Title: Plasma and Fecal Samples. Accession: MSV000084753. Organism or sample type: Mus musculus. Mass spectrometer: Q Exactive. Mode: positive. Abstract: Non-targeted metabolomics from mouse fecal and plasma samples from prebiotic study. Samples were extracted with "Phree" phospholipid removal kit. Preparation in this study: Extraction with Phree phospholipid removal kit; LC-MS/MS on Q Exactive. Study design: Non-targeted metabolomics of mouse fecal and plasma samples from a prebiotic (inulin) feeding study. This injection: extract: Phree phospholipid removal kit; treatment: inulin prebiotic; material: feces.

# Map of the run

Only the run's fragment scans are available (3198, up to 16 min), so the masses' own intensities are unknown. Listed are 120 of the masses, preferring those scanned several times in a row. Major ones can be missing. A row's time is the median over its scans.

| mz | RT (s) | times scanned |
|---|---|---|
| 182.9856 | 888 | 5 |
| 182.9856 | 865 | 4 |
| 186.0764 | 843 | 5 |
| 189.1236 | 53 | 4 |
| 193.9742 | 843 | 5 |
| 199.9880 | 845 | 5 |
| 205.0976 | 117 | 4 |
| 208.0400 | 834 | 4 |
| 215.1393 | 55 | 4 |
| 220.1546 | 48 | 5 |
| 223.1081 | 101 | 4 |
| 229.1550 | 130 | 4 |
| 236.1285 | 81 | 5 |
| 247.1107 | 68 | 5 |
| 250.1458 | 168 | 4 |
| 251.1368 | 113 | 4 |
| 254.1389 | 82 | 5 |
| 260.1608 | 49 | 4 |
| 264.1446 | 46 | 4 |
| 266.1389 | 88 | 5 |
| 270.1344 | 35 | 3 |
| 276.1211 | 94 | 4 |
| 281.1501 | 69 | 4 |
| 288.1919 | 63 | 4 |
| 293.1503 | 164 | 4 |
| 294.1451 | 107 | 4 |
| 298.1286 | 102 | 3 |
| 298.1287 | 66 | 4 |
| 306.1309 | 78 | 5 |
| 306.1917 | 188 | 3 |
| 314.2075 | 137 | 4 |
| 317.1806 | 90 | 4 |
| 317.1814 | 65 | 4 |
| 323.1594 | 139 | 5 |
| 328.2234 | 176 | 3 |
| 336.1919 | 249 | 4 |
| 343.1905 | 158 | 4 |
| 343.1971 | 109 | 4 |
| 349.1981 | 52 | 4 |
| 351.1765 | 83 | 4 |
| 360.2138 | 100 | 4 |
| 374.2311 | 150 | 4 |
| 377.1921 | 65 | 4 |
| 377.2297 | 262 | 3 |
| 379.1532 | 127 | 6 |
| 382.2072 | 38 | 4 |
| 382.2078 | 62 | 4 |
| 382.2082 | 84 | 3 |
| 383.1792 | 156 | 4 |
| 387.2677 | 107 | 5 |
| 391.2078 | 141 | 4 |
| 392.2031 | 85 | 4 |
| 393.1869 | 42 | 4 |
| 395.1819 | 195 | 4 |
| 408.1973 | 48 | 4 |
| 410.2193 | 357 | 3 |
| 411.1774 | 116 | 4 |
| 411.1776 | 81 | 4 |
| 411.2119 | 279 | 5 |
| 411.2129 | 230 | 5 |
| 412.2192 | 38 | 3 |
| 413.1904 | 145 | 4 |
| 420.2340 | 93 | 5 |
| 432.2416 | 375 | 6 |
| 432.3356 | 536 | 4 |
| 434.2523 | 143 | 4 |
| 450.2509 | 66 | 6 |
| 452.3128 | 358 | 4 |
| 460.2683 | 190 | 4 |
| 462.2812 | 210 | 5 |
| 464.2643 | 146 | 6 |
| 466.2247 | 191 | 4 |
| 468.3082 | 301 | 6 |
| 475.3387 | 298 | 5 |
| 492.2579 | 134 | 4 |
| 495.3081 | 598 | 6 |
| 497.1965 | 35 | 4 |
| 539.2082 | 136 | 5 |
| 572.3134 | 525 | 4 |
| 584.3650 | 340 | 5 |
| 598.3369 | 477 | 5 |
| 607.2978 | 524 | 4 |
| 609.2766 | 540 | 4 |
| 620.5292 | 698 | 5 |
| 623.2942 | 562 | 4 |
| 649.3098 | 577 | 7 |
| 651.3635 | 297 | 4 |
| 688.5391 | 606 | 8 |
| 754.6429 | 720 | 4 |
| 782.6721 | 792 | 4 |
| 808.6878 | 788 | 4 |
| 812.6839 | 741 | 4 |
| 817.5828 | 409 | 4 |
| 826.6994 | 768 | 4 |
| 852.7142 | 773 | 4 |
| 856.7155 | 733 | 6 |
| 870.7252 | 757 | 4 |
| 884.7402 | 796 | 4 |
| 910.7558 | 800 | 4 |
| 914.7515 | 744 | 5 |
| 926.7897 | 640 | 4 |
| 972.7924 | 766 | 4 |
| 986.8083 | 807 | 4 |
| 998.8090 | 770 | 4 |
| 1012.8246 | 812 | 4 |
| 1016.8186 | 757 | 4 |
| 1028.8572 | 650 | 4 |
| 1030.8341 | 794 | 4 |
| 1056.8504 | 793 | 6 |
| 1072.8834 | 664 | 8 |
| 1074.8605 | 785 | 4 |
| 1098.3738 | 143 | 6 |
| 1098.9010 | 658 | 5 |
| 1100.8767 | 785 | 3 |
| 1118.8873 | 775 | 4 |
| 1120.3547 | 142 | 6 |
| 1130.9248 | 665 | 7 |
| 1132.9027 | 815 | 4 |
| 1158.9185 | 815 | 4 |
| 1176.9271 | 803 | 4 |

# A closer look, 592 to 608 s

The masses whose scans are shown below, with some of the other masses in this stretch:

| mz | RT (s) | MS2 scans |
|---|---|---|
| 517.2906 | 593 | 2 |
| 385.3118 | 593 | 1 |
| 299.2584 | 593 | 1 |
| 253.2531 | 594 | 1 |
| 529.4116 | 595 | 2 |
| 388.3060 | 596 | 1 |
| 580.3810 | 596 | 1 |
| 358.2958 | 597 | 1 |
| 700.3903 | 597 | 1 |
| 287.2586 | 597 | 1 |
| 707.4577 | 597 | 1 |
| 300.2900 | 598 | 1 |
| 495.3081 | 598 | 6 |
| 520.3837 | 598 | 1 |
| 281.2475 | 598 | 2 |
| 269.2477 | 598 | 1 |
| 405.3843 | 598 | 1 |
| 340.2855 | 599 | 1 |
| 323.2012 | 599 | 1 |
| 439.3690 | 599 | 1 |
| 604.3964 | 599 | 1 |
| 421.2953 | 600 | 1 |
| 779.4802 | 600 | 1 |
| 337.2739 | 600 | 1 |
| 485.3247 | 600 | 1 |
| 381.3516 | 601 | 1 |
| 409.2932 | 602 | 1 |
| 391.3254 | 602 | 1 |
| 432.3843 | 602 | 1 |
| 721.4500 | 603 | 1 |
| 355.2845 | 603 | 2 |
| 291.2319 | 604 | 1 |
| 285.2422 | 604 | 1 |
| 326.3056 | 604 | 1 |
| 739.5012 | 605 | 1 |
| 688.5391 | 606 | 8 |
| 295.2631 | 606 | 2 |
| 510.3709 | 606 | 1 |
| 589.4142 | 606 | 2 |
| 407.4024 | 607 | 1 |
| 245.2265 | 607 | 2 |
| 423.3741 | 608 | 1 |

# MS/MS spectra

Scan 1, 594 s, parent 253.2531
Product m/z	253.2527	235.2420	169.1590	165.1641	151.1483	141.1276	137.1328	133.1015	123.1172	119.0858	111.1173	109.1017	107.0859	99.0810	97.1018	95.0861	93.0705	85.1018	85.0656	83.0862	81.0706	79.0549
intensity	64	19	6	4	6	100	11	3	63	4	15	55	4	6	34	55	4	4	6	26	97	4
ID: Composition C17H33O+; not identified further.
Fragment ions:
- m/z 253.2527 precursor
- m/z 235.2420 C17H31+ (loss of H2O)
- m/z 169.1590 C11H21O+ (loss of C6H12)
- m/z 151.1483 C11H19+ (loss of C6H14O)
- m/z 141.1276 C9H17O+ (loss of C8H16)
- m/z 137.1328 C10H17+ (loss of C7H16O)
- m/z 123.1172 C9H15+ (loss of C8H18O)
- m/z 111.1173 C8H15+ (loss of C9H18O)
- m/z 109.1017 C8H13+ (loss of C9H20O)
- m/z 107.0859 C8H11+
- m/z 99.0810 C6H11O+ (loss of C11H22)
- m/z 97.1018 C7H13+ (loss of C10H20O)
- m/z 95.0861 C7H11+ (loss of C10H22O)
- m/z 85.0656 C5H9O+ (loss of C12H24)
- m/z 83.0862 C6H11+ (loss of C11H22O)
- m/z 81.0706 C6H9+ (loss of C11H24O)
- m/z 79.0549 C6H7+

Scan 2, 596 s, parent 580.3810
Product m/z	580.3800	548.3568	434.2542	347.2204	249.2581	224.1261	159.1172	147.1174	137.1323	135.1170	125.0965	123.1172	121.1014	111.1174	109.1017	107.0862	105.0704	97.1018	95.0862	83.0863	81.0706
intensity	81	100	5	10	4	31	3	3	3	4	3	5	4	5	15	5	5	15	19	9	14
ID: Neutral losses: CH4O to 548.3568. Fragments with one fitting formula: 123.1172 C9H15+, 111.1174 C8H15+, 109.1017 C8H13+, 97.1018 C7H13+, 95.0862 C7H11+, 83.0863 C6H11+, 81.0706 C6H9+. Formula: undetermined. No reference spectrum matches.

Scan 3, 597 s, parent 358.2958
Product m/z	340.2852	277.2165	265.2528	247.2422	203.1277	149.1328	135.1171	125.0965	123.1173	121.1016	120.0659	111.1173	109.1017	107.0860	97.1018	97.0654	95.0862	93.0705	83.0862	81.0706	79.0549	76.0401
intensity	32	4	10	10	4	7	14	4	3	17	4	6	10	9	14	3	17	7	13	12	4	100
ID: Composition C20H40NO4+; not identified further.
Fragment ions:
- m/z 340.2852 C20H38NO3+ (loss of H2O)
- m/z 265.2528 C18H33O+ (loss of C2H7NO3)
- m/z 247.2422 C18H31+
- m/z 149.1328 C11H17+
- m/z 135.1171 C10H15+
- m/z 125.0965 C8H13O+
- m/z 121.1016 C9H13+
- m/z 111.1173 C8H15+
- m/z 109.1017 C8H13+
- m/z 107.0860 C8H11+
- m/z 97.1018 C7H13+
- m/z 95.0862 C7H11+
- m/z 93.0705 C7H9+
- m/z 83.0862 C6H11+
- m/z 81.0706 C6H9+
- m/z 79.0549 C6H7+
- m/z 76.0401 C2H6NO2+

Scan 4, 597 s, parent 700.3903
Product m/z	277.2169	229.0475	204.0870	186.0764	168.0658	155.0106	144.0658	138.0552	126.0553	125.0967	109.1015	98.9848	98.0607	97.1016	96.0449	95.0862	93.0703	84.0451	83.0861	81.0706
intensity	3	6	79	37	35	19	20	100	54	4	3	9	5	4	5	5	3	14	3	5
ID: Ion formula probably C35H58NO13+.
Fragment ions:
- m/z 204.0870 C8H14NO5+
- m/z 186.0764 C8H12NO4+
- m/z 168.0658 C8H10NO3+
- m/z 144.0658 C6H10NO3+
- m/z 138.0552 C7H8NO2+
- m/z 126.0553 C6H8NO2+
- m/z 98.0607 C5H8NO+
- m/z 96.0449 C5H6NO+
- m/z 95.0862 C7H11+
- m/z 84.0451 C4H6NO+
- m/z 81.0706 C6H9+

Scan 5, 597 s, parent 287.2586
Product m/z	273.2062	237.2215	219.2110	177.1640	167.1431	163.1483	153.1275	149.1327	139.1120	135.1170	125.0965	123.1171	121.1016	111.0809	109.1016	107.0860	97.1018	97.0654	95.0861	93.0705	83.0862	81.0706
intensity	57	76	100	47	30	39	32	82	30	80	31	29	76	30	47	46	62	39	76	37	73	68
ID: C17H35O3+; most likely C17H34O3 as [M+H]+. No structure assigned.
Fragment ions:
- m/z 237.2215 C16H29O+
- m/z 219.2110 C16H27+
- m/z 153.1275 C10H17O+
- m/z 149.1327 C11H17+
- m/z 139.1120 C9H15O+
- m/z 135.1170 C10H15+
- m/z 125.0965 C8H13O+
- m/z 123.1171 C9H15+
- m/z 121.1016 C9H13+
- m/z 111.0809 C7H11O+
- m/z 109.1016 C8H13+
- m/z 107.0860 C8H11+
- m/z 97.1018 C7H13+ (loss of C10H22O3)
- m/z 97.0654 C6H9O+
- m/z 95.0861 C7H11+
- m/z 93.0705 C7H9+
- m/z 83.0862 C6H11+
- m/z 81.0706 C6H9+

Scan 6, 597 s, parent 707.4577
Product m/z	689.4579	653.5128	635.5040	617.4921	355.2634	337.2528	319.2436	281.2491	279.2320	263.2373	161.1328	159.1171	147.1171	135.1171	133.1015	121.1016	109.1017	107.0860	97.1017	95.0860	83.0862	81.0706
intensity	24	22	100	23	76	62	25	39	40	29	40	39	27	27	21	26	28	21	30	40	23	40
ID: Fragments with one fitting formula: 161.1328 C12H17+, 159.1171 C12H15+, 147.1171 C11H15+, 135.1171 C10H15+, 133.1015 C10H13+, 121.1016 C9H13+, 109.1017 C8H13+, 107.0860 C8H11+, 97.1017 C7H13+, 95.0860 C7H11+, 83.0862 C6H11+, 81.0706 C6H9+. Formula: undetermined. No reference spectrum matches.

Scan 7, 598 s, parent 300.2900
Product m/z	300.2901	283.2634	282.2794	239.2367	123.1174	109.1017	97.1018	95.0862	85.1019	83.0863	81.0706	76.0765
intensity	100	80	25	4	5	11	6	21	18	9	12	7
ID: [M+H]+ of C18H37NO2; probably Palmitoylethanolamide, CCCCCCCCCCCCCCCC(=O)NCCO or a near isomer. Likely class: Organonitrogen compounds.
Fragment ions:
- m/z 300.2901 precursor
- m/z 283.2634 C18H35O2+ (loss of NH3)
- m/z 282.2794 C18H36NO+ (loss of H2O)
- m/z 239.2367 C16H31O+ (loss of C2H7NO)
- m/z 123.1174 C9H15+
- m/z 109.1017 C8H13+
- m/z 97.1018 C7H13+
- m/z 95.0862 C7H11+
- m/z 85.1019 C6H13+
- m/z 83.0863 C6H11+
- m/z 81.0706 C6H9+
- m/z 76.0765 C3H10NO+

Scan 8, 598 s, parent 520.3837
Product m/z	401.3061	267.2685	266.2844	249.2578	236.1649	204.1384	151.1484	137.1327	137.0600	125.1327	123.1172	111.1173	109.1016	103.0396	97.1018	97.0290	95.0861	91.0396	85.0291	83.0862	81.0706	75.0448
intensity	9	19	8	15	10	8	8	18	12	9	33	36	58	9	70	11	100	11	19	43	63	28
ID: Tentative formulas, best first: C27H54NO8+ 0.72. Assuming C27H54NO8+: assigned ions: 401.3061 C26H41O3+, 267.2685 C18H35O+, 266.2844 C18H36N+, 249.2578 C18H33+, 236.1649 C14H22NO2+, 204.1384 C13H18NO+, 151.1484 C11H19+, 137.1327 C10H17+, 137.0600 C8H9O2+, 125.1327 C9H17+, 123.1172 C9H15+, 111.1173 C8H15+, 109.1016 C8H13+, 103.0396 C4H7O3+, 97.1018 C7H13+, 97.0290 C5H5O2+, 95.0861 C7H11+, 91.0396 C3H7O3+, 85.0291 C4H5O2+, 83.0862 C6H11+, 81.0706 C6H9+, 75.0448 C3H7O2+. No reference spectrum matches.

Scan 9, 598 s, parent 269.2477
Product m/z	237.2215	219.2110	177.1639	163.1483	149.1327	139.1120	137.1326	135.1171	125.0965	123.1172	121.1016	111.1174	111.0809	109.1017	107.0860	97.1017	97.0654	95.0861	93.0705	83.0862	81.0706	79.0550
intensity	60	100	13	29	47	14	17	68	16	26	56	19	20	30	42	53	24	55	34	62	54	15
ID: Comes out with scan 5, and the two masses fit one molecule, C17H34O3, as [M+H]+ there and [M+H-H2O]+ here. That would make the ion C17H33O2+.
Structure candidates for C17H34O3 [M+H-H2O]+, most likely first:
- methyl 7-hydroxyhexadecanoate, CCCCCCCCCC(O)CCCCCC(=O)OC: 0.07
- methyl 10-hydroxyhexadecanoate, CCCCCCC(O)CCCCCCCCC(=O)OC: 0.07
- methyl 8-hydroxyhexadecanoate, CCCCCCCCC(O)CCCCCCC(=O)OC: 0.06
- methyl 6-hydroxyhexadecanoate, CCCCCCCCCCC(O)CCCCC(=O)OC: 0.05
- methyl 9-hydroxyhexadecanoate, CCCCCCCC(O)CCCCCCCC(=O)OC: 0.03
- something else: 0.72
Fragment ions:
- m/z 237.2215 C16H29O+ (loss of CH4O)
- m/z 219.2110 C16H27+
- m/z 139.1120 C9H15O+ (loss of C8H18O)
- m/z 137.1326 C10H17+ (loss of C7H16O2)
- m/z 135.1171 C10H15+
- m/z 125.0965 C8H13O+ (loss of C9H20O)
- m/z 123.1172 C9H15+ (loss of C8H18O2)
- m/z 121.1016 C9H13+
- m/z 111.1174 C8H15+ (loss of C9H18O2)
- m/z 111.0809 C7H11O+ (loss of C10H22O)
- m/z 109.1017 C8H13+ (loss of C9H20O2)
- m/z 107.0860 C8H11+
- m/z 97.1017 C7H13+ (loss of C10H20O2)
- m/z 97.0654 C6H9O+ (loss of C11H24O)
- m/z 95.0861 C7H11+ (loss of C10H22O2)
- m/z 93.0705 C7H9+
- m/z 83.0862 C6H11+ (loss of C11H22O2)
- m/z 81.0706 C6H9+ (loss of C11H24O2)
- m/z 79.0550 C6H7+

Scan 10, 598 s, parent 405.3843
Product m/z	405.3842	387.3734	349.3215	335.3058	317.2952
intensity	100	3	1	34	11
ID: Formula only (level 4): C26H48N2O, [M+H]+.
Fragment ions:
- m/z 405.3842 precursor
- m/z 387.3734 C26H47N2+ (loss of H2O)
- m/z 349.3215 C22H41N2O+ (loss of C4H8)
- m/z 335.3058 C21H39N2O+ (loss of C5H10)
- m/z 317.2952 C21H37N2+ (loss of C5H12O)

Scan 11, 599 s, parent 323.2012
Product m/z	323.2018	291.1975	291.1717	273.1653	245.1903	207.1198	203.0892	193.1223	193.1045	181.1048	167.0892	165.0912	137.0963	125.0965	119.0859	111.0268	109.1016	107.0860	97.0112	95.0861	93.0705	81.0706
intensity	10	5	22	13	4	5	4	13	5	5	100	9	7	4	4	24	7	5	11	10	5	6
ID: Ion formula probably C22H27O2+. The call may need more than this one scan. Much of the strong signal is not assigned to this ion.

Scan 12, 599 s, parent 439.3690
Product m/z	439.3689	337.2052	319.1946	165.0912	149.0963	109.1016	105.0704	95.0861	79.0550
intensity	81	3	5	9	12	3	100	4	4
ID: Fragments with one fitting formula: 149.0963 C10H13O+, 105.0704 C8H9+. Formula: undetermined. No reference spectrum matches.

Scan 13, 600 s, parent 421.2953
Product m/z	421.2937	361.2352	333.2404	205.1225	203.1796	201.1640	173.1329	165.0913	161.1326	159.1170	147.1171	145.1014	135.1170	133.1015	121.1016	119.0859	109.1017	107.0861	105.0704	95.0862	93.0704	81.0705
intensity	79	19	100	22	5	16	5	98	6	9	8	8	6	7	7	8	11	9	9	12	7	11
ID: Fragments with one fitting formula: 173.1329 C13H17+, 161.1326 C12H17+, 159.1170 C12H15+, 147.1171 C11H15+, 145.1014 C11H13+, 135.1170 C10H15+, 133.1015 C10H13+, 121.1016 C9H13+, 119.0859 C9H11+, 109.1017 C8H13+, 107.0861 C8H11+, 105.0704 C8H9+, 95.0862 C7H11+, 93.0704 C7H9+, 81.0705 C6H9+. Formula: undetermined. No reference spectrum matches.

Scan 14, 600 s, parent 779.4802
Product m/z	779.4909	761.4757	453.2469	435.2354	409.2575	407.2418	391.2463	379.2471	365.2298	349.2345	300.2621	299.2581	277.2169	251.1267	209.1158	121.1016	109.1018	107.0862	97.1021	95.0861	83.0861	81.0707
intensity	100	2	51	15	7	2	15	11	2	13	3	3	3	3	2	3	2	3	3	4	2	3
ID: Fragments with one fitting formula: 121.1016 C9H13+, 107.0862 C8H11+, 97.1021 C7H13+, 95.0861 C7H11+, 81.0707 C6H9+. Formula: undetermined. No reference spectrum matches.

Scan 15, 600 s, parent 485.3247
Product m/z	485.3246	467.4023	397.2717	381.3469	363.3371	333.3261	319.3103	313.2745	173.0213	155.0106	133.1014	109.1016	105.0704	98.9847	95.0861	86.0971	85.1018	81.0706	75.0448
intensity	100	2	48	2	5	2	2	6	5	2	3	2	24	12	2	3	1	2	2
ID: [M+Na]+ of C28H46O5; a weak lead is CC(CCC(=O)OCC=CCO)C1CCC2C3CCC4CC(O)CCC4(C)C3CC(O)C12C or something close to it. This ion alone may not settle the call.
Fragment ions:
- m/z 485.3246 precursor
- m/z 397.2717 C24H38NaO3+ (loss of C4H8O2)
- m/z 313.2745 C19H37O3+ (loss of C9H9NaO2)
- m/z 173.0213 C8H6NaO3+
- m/z 133.1014 C10H13+
- m/z 105.0704 C8H9+
- m/z 95.0861 C7H11+
- m/z 75.0448 C3H7O2+

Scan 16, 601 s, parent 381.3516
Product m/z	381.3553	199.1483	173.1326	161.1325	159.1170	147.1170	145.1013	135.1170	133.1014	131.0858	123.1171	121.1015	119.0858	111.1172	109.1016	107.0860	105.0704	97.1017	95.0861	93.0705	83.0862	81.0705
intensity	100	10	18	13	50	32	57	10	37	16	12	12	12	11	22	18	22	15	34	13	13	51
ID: Tentative formulas, best first: C28H45+ 0.89. Assuming C28H45+: fragments: 199.1483 C15H19+, 173.1326 C13H17+, 161.1325 C12H17+, 159.1170 C12H15+, 147.1170 C11H15+, 145.1013 C11H13+, 135.1170 C10H15+, 133.1014 C10H13+, 131.0858 C10H11+, 123.1171 C9H15+, 121.1015 C9H13+, 119.0858 C9H11+, 111.1172 C8H15+, 109.1016 C8H13+, 107.0860 C8H11+, 105.0704 C8H9+, 97.1017 C7H13+, 95.0861 C7H11+, 93.0705 C7H9+, 83.0862 C6H11+, 81.0705 C6H9+. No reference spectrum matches.

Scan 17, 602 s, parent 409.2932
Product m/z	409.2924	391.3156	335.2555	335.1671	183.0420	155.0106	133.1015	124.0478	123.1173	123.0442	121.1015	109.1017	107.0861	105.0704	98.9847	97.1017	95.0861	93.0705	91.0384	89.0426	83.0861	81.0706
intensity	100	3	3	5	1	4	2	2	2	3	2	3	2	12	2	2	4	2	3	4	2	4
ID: Fragments with one fitting formula: 133.1015 C10H13+, 123.1173 C9H15+, 123.0442 C7H7O2+, 121.1015 C9H13+, 109.1017 C8H13+, 107.0861 C8H11+, 105.0704 C8H9+, 97.1017 C7H13+, 95.0861 C7H11+, 93.0705 C7H9+, 83.0861 C6H11+, 81.0706 C6H9+. Formula: undetermined. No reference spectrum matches.

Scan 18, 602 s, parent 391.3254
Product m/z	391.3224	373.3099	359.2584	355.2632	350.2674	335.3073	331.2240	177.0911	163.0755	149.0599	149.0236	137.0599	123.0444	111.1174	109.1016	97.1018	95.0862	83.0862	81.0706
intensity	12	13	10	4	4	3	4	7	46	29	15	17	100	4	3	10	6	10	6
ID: Fragments with one fitting formula: 123.0444 C7H7O2+, 97.1018 C7H13+, 95.0862 C7H11+, 83.0862 C6H11+, 81.0706 C6H9+. Formula: undetermined. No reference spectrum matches.

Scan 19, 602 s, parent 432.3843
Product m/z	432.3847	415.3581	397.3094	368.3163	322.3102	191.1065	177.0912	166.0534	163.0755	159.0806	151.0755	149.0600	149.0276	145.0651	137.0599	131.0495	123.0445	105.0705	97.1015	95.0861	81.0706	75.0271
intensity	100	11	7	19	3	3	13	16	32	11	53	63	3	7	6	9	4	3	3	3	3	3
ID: Ion formula probably C28H50NO2+. Likely class: Carboxylic acids and derivatives.
Fragment ions:
- m/z 432.3847 precursor
- m/z 415.3581 C28H47O2+ (loss of NH3)
- m/z 322.3102 C21H40NO+ (loss of C7H10O)
- m/z 191.1065 C12H15O2+
- m/z 177.0912 C11H13O2+
- m/z 163.0755 C10H11O2+
- m/z 159.0806 C11H11O+
- m/z 151.0755 C9H11O2+
- m/z 149.0600 C9H9O2+
- m/z 145.0651 C10H9O+
- m/z 137.0599 C8H9O2+
- m/z 131.0495 C9H7O+
- m/z 123.0445 C7H7O2+
- m/z 105.0705 C8H9+
- m/z 97.1015 C7H13+
- m/z 95.0861 C7H11+
- m/z 81.0706 C6H9+

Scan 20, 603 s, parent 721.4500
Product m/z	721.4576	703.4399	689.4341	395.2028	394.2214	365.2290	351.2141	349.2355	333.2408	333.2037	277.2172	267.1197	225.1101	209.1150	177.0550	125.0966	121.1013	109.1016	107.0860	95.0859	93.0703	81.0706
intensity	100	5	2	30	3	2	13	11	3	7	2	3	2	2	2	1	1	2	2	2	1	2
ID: Neutral losses: H2O to 703.4399. Fragments with one fitting formula: 109.1016 C8H13+, 107.0860 C8H11+, 95.0859 C7H11+, 81.0706 C6H9+. Formula: undetermined. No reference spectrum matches.

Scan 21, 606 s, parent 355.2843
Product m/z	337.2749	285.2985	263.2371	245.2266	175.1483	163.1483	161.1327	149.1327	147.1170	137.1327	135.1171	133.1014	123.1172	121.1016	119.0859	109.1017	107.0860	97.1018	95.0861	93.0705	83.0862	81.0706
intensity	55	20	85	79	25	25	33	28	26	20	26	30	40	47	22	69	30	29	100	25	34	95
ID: C21H39O4+; most likely C21H38O4 as [M+H]+. No structure assigned.
Fragment ions:
- m/z 337.2749 C21H37O3+ (loss of H2O)
- m/z 263.2371 C18H31O+ (loss of C3H8O3)
- m/z 245.2266 C18H29+
- m/z 175.1483 C13H19+
- m/z 163.1483 C12H19+ (loss of C9H20O4)
- m/z 161.1327 C12H17+
- m/z 149.1327 C11H17+
- m/z 147.1170 C11H15+
- m/z 137.1327 C10H17+
- m/z 135.1171 C10H15+
- m/z 133.1014 C10H13+
- m/z 123.1172 C9H15+
- m/z 121.1016 C9H13+
- m/z 119.0859 C9H11+
- m/z 109.1017 C8H13+
- m/z 107.0860 C8H11+
- m/z 97.1018 C7H13+
- m/z 95.0861 C7H11+
- m/z 93.0705 C7H9+
- m/z 83.0862 C6H11+
- m/z 81.0706 C6H9+

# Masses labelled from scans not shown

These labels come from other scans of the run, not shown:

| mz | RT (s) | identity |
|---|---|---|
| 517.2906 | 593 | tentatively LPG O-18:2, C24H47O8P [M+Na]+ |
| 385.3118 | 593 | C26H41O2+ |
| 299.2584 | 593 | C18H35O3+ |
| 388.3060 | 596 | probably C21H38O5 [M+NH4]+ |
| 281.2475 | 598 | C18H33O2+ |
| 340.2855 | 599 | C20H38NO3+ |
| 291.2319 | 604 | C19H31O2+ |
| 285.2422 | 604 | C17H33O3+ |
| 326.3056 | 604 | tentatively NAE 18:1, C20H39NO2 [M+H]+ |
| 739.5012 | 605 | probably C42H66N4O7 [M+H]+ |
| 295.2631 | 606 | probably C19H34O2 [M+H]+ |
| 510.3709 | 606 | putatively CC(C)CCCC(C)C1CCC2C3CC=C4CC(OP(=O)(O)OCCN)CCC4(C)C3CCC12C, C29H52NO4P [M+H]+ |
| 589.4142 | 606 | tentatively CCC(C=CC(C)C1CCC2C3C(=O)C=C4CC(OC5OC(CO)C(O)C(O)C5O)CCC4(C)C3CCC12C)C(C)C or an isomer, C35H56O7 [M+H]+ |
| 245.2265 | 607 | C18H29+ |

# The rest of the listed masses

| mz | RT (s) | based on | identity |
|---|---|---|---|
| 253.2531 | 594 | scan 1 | C17H33O+ |
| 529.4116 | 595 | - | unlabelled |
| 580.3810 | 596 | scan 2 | unlabelled |
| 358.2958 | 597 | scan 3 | C20H40NO4+ |
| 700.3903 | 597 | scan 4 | tentatively C35H58NO13+ |
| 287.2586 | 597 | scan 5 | probably C17H34O3 [M+H]+ |
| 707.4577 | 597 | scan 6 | unlabelled |
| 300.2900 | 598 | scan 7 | likely Palmitoylethanolamide or an isomer, C18H37NO2 [M+H]+ |
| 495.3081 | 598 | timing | probably [M+H]+ of the molecule that gives 517.2906 (tentatively LPG O-18:2) |
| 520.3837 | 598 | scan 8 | unlabelled |
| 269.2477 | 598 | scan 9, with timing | probably [M+H-H2O]+ of the molecule that gives 287.2586 (C17H34O3) |
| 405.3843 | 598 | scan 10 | probably C26H48N2O [M+H]+ |
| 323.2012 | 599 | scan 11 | tentatively C22H27O2+ (the spectrum may be mixed) |
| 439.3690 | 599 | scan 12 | unlabelled |
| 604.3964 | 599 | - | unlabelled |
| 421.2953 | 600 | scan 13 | unlabelled |
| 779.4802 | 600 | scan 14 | unlabelled |
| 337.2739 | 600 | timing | probably [M+H-H2O]+ of the molecule that gives 355.2845 (C21H38O4) |
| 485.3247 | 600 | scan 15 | tentatively CC(CCC(=O)OCC=CCO)C1CCC2C3CCC4CC(O)CCC4(C)C3CC(O)C12C or an isomer, C28H46O5 [M+Na]+ |
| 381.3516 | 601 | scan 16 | unlabelled |
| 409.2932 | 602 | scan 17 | unlabelled |
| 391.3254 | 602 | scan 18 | unlabelled |
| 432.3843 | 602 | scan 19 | tentatively C28H50NO2+ |
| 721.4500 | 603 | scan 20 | unlabelled |
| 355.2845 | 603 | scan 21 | probably C21H38O4 [M+H]+ |
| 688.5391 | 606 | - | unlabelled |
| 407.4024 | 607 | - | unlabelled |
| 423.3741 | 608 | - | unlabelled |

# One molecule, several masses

- At 593 s, 2 masses probably come from one molecule, tentatively LPG O-18:2 (C24H47O8P): 517.2906 [M+Na]+ and 495.3081 [M+H]+.
- At 597 s, 2 masses probably come from one molecule, C17H34O3: 287.2586 [M+H]+ and 269.2477 [M+H-H2O]+.
- At 603 s, 2 masses probably come from one molecule, C21H38O4: 355.2845 [M+H]+ and 337.2739 [M+H-H2O]+.